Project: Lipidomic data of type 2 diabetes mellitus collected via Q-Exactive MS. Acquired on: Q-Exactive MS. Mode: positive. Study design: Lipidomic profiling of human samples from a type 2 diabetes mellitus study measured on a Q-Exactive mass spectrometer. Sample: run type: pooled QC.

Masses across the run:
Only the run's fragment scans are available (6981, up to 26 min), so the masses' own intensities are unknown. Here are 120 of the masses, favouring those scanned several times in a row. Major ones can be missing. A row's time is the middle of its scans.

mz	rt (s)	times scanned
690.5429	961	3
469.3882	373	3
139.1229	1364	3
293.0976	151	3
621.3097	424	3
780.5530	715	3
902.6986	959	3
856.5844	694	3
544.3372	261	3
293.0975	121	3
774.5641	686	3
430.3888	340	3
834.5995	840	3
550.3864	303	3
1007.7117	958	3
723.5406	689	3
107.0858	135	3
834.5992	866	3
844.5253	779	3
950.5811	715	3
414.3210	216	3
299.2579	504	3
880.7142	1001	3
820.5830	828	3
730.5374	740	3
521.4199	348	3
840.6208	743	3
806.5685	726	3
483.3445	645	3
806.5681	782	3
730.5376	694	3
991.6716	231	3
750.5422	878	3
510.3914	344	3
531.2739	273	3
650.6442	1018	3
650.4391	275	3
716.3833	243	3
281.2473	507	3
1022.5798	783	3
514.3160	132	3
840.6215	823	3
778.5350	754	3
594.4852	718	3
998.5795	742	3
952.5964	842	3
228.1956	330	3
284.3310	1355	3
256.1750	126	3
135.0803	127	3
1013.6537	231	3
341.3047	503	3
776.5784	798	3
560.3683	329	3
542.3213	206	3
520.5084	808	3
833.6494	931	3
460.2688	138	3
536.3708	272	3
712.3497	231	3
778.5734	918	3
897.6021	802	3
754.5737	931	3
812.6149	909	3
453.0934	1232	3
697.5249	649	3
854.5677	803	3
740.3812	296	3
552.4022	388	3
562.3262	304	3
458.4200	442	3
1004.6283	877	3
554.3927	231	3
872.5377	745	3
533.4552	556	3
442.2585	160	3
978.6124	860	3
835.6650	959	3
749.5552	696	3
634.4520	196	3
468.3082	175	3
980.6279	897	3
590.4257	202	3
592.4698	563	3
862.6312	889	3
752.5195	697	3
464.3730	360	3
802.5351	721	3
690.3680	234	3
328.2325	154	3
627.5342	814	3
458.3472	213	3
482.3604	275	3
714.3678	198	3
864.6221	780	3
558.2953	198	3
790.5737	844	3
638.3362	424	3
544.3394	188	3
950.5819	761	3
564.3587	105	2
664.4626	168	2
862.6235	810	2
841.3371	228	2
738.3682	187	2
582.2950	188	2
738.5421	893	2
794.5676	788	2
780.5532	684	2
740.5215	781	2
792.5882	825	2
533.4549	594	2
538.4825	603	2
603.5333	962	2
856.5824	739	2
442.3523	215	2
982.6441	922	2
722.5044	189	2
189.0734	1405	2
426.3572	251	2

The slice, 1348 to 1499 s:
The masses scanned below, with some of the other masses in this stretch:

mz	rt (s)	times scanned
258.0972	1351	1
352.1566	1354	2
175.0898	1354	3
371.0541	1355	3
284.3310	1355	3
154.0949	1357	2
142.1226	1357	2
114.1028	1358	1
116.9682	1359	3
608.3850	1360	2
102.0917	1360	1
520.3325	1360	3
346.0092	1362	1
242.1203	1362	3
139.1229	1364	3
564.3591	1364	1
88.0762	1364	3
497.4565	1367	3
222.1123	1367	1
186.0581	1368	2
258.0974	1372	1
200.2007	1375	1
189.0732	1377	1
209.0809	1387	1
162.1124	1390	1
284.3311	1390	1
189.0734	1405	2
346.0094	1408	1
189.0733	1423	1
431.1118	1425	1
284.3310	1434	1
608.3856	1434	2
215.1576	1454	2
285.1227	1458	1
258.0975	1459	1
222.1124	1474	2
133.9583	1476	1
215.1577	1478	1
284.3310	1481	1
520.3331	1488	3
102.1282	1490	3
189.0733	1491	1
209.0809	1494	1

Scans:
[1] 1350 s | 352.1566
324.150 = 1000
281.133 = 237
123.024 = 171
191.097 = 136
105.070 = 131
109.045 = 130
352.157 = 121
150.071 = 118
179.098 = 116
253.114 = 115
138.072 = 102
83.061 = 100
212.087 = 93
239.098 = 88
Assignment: Fragments with one fitting formula: 105.070 C8H9+, 83.061 C4H7N2+.

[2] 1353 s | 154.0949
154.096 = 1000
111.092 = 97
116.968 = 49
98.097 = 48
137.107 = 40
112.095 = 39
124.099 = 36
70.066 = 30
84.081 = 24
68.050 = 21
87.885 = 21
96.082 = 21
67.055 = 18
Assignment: Ion formula C5H13N3NaO+; adduct and structure open. This ion alone may not settle the call.

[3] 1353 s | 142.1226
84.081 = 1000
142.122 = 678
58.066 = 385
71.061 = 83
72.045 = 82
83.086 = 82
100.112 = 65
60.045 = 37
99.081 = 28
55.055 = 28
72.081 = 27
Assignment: Ion C8H16NO+, likely [M+H]+ of C8H15NO; structure open.
Fragment ions:
  58.066 = C3H8N+ loss of C5H8O
  72.045 = C3H6NO+ loss of C5H10
  83.086 = C6H11+ loss of C2H5NO
  84.081 = C5H10N+ loss of C3H6O
  100.112 = C6H14N+ loss of C2H2O
  142.122 = precursor

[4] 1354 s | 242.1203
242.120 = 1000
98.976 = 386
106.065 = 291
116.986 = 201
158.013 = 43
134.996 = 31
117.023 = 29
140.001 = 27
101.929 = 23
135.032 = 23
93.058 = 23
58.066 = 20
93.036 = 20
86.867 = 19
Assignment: Fragments with one fitting formula: 106.065 C7H8N+, 58.066 C3H8N+.

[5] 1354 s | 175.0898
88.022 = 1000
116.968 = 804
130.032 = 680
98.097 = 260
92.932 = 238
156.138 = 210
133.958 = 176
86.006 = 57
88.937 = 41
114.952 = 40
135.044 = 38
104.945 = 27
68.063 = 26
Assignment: Ion C7H15N2OS+, likely [M+H]+ of C7H14N2OS; structure open.
Fragment ions:
  86.006 = C3H4NS+ loss of C4H11NO
  88.022 = C3H6NS+ loss of C4H9NO
  98.097 = C6H12N+ loss of CH3NOS
  130.032 = C5H8NOS+ loss of C2H7N
Ranked candidates for C7H14N2OS [M+H]+:
  N,N-dimethylmorpholine-4-carbothioamide, CN(C)C(=S)N1CCOCC1, p=0.39
  not listed, p=0.61

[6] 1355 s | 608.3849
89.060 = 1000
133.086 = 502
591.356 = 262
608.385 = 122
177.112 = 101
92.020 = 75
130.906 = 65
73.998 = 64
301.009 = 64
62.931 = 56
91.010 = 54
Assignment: [M+NH4]+ of C26H54O14; probably HO-PEG13-OH, OCCOCCOCCOCCOCCOCCOCCOCCOCCOCCOCCOCCOCCO or a near isomer. Likely class: Organooxygen compounds.
Fragment ions:
  89.060 = C4H9O2+
  133.086 = C6H13O3+
  177.112 = C8H17O4+
  608.385 = precursor
Ranked candidates for C26H54O14 [M+NH4]+:
  HO-PEG13-OH, OCCOCCOCCOCCOCCOCCOCCOCCOCCOCCOCCOCCOCCO, p=0.48
  not listed, p=0.52

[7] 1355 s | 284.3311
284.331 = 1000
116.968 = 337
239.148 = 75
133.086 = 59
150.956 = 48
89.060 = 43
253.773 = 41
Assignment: Best ion formula, uncertain: C19H42N+. The call may need more than this one scan.

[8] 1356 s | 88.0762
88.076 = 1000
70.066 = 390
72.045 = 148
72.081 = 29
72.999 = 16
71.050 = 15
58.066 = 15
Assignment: Ion C4H10NO+, likely [M+H]+ of C4H9NO; structure open.
Fragment ions:
  70.066 = C4H8N+ loss of H2O
  72.045 = C3H6NO+ loss of CH4
  88.076 = precursor

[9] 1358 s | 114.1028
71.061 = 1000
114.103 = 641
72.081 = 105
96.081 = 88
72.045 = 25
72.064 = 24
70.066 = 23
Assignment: Ion C5H12N3+, likely [M+H]+ of C5H11N3; structure open.
Fragment ions:
  71.061 = C3H7N2+ loss of C2H5N
  72.081 = C4H10N+ loss of CH2N2
  114.103 = precursor

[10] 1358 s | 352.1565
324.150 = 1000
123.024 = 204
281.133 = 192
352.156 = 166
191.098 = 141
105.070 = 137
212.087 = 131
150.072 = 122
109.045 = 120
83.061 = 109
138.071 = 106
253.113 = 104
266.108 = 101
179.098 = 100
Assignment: Fragments with one fitting formula: 105.070 C8H9+, 83.061 C4H7N2+.

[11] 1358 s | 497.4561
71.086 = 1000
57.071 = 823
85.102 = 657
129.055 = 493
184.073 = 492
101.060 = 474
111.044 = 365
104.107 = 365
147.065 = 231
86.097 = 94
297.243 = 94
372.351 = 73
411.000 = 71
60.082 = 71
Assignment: Fragments with one fitting formula: 147.065 C6H11O4+, 129.055 C6H9O3+, 111.044 C6H7O2+, 104.107 C5H14NO+, 101.060 C5H9O2+, 86.097 C5H12N+, 85.102 C6H13+, 71.086 C5H11+. Often a marker: 104.107 (choline); isomers are possible.

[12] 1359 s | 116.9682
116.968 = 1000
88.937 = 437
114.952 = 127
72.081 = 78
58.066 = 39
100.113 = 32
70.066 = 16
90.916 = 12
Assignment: Likely inorganic or metal-containing ion.

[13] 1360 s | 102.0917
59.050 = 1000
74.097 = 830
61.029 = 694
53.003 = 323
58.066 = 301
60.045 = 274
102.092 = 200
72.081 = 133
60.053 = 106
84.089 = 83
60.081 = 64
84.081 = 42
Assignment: Best ion formula, uncertain: C5H12NO+.
Fragment ions:
  58.066 = C3H8N+ loss of C2H4O
  59.050 = C3H7O+ loss of C2H5N
  60.045 = C2H6NO+ loss of C3H6
  60.081 = C3H10N+ loss of C2H2O
  72.081 = C4H10N+ loss of CH2O
  74.097 = C4H12N+ loss of CO
  84.081 = C5H10N+ loss of H2O
  102.092 = precursor

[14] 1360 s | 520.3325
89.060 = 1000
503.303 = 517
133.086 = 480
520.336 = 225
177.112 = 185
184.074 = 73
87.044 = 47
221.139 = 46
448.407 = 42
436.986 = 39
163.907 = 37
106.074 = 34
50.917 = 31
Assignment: [M+NH4]+ of C22H46O12; best candidate, uncertain: undecaethylene glycol, OCCOCCOCCOCCOCCOCCOCCOCCOCCOCCOCCO. Likely class: Organooxygen compounds.
Fragment ions:
  87.044 = C4H7O2+
  89.060 = C4H9O2+
  133.086 = C6H13O3+
  177.112 = C8H17O4+
  221.139 = C10H21O5+
  520.336 = precursor
Ranked candidates for C22H46O12 [M+NH4]+:
  undecaethylene glycol, OCCOCCOCCOCCOCCOCCOCCOCCOCCOCCOCCO, p=0.61
  not listed, p=0.39

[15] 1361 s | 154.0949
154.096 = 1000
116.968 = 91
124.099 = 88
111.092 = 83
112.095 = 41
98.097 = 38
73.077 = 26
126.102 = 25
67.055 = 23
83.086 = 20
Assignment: Fragments with one fitting formula: 73.077 C3H9N2+.

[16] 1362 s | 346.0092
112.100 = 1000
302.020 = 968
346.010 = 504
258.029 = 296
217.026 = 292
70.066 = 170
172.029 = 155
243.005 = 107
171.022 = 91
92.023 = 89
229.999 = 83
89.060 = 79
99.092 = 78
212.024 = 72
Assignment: Losses from the precursor: CO2 to 302.020. Fragments with one fitting formula: 99.092 C5H11N2+, 89.060 C4H9O2+, 70.066 C4H8N+. Often a marker: 70.066 (proline immonium); isomers are possible.

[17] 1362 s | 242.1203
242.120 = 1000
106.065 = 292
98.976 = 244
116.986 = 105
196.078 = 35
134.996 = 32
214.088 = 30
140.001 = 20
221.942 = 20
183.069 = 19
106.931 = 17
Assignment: Losses from the precursor: C2H6O to 196.078. Fragments with one fitting formula: 106.065 C7H8N+.

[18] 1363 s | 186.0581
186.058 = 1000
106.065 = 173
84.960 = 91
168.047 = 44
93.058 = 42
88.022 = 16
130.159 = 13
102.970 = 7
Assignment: Best ion formula, uncertain: C8H12NO2S+.
Fragment ions:
  88.022 = C3H6NS+ loss of C5H6O2
  93.058 = C6H7N+•
  106.065 = C7H8N+ loss of CH4O2S
  168.047 = C8H10NOS+ loss of H2O
  186.058 = precursor

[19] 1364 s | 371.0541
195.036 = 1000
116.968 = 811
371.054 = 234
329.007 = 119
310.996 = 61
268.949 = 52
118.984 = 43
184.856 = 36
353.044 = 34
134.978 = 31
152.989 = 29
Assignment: Likely metal adduct ion.

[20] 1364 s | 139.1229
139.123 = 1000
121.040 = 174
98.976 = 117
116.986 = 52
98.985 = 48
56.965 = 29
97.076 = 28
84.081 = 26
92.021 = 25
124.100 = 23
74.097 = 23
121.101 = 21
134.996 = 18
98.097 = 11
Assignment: Best ion formula, uncertain: C8H15N2+. The call may need more than this one scan.

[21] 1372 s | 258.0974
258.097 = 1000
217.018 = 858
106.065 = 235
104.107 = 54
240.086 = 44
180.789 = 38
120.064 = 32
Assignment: Fragments with one fitting formula: 106.065 C7H8N+, 104.107 C5H14NO+.

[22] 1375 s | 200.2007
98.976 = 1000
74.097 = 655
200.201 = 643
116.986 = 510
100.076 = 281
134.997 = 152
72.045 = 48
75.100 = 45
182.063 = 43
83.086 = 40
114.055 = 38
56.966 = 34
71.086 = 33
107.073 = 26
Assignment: Ion C12H26NO+, likely [M+H]+ of C12H25NO; structure open.

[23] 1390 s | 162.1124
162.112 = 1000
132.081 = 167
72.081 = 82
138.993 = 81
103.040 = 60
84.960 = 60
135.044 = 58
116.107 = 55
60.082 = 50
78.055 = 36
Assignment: Ion formula C7H16NO3+; adduct and structure open.

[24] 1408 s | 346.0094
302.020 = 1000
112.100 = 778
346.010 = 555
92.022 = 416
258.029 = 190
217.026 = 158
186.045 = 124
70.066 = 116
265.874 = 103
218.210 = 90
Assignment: Losses from the precursor: CO2 to 302.020. Fragments with one fitting formula: 70.066 C4H8N+.

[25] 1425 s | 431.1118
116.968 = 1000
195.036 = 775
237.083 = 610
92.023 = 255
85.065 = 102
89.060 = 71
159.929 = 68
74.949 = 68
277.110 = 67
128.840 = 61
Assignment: Fragments with one fitting formula: 89.060 C4H9O2+, 85.065 C5H9O+.

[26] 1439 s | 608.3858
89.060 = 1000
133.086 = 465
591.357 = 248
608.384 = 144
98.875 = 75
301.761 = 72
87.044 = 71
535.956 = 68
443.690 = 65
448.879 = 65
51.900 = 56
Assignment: [M+NH4]+ of C26H54O14, probably HO-PEG13-OH, OCCOCCOCCOCCOCCOCCOCCOCCOCCOCCOCCOCCOCCO. Likely class: Organooxygen compounds. A better scan would help confirm this.
Fragment ions:
  87.044 = C4H7O2+
  89.060 = C4H9O2+ (piece *CCOCCO)
  133.086 = C6H13O3+ (piece *CCOCCOCCO)
  608.384 = precursor
Ranked candidates for C26H54O14 [M+NH4]+:
  HO-PEG13-OH, OCCOCCOCCOCCOCCOCCOCCOCCOCCOCCOCCOCCOCCO, p=0.72
  not listed, p=0.28

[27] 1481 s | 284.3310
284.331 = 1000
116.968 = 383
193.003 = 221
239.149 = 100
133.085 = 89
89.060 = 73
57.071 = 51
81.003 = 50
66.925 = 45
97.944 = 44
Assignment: Best ion formula, uncertain: C19H42N+. The call may need more than this one scan.

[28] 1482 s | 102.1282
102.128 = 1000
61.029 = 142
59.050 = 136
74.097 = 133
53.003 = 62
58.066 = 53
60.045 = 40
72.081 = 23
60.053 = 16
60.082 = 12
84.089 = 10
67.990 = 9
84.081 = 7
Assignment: Losses from the precursor: C2H4 to 74.097. Fragments with one fitting formula: 74.097 C4H12N+, 72.081 C4H10N+.

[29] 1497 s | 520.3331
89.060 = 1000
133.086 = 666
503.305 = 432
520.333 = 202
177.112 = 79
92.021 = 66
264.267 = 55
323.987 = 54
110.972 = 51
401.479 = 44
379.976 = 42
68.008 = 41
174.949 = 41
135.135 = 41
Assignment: [M+NH4]+ of C22H46O12; best candidate, uncertain: undecaethylene glycol, OCCOCCOCCOCCOCCOCCOCCOCCOCCOCCOCCO. Likely class: Organooxygen compounds.
Fragment ions:
  89.060 = C4H9O2+
  133.086 = C6H13O3+
  177.112 = C8H17O4+
  520.333 = precursor
Ranked candidates for C22H46O12 [M+NH4]+:
  undecaethylene glycol, OCCOCCOCCOCCOCCOCCOCCOCCOCCOCCOCCO, p=0.61
  not listed, p=0.39

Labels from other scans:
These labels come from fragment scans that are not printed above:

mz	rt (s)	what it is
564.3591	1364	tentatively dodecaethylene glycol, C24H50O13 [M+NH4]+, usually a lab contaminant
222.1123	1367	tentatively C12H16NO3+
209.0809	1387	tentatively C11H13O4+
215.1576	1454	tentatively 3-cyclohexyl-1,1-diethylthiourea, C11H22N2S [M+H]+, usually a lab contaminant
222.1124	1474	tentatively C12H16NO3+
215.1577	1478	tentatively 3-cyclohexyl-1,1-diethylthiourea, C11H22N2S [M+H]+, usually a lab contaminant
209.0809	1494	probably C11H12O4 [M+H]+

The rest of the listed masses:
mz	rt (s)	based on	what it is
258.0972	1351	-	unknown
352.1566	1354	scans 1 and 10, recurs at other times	unknown (perhaps background, or a peak's tail)
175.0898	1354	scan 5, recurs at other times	probably C7H14N2OS [M+H]+ (perhaps background, or a peak's tail)
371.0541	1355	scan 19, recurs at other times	probably a metal adduct ion (perhaps background, or a peak's tail)
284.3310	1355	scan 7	tentatively C19H42N+
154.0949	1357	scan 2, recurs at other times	probably C5H13N3NaO+ (perhaps background, or a peak's tail)
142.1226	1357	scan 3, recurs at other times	probably C8H15NO [M+H]+ (perhaps background, or a peak's tail)
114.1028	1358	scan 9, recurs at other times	probably C5H11N3 [M+H]+ (perhaps background, or a peak's tail)
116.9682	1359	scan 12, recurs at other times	probably an inorganic or metal-containing ion (perhaps background, or a peak's tail)
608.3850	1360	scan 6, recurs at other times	likely HO-PEG13-OH or an isomer, C26H54O14 [M+NH4]+, usually a lab contaminant (perhaps background, or a peak's tail)
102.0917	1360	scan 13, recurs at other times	tentatively C5H12NO+ (perhaps background, or a peak's tail)
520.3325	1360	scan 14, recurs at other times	tentatively undecaethylene glycol, C22H46O12 [M+NH4]+, usually a lab contaminant (perhaps background, or a peak's tail)
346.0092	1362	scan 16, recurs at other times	unknown (perhaps background, or a peak's tail)
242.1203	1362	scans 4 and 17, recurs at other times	unknown (perhaps background, or a peak's tail)
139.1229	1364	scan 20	tentatively C8H15N2+
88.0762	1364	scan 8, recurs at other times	probably C4H9NO [M+H]+ (perhaps background, or a peak's tail)
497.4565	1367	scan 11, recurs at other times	unknown (perhaps background, or a peak's tail)
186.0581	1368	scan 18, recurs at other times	tentatively C8H12NO2S+ (perhaps background, or a peak's tail)
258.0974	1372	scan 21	unknown
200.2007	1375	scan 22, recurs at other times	probably C12H25NO [M+H]+ (perhaps background, or a peak's tail)
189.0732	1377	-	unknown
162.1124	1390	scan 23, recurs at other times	probably C7H16NO3+ (perhaps background, or a peak's tail)
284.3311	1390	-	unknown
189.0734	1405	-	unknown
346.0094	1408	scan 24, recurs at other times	unknown (perhaps background, or a peak's tail)
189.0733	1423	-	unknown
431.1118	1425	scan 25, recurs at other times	unknown (perhaps background, or a peak's tail)
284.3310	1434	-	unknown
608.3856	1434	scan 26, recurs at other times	likely HO-PEG13-OH, C26H54O14 [M+NH4]+, usually a lab contaminant (perhaps background, or a peak's tail)
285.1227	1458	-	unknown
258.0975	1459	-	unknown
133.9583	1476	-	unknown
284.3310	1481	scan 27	tentatively C19H42N+
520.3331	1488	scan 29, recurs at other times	tentatively undecaethylene glycol, C22H46O12 [M+NH4]+, usually a lab contaminant (perhaps background, or a peak's tail)
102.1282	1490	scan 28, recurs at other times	unknown (perhaps background, or a peak's tail)
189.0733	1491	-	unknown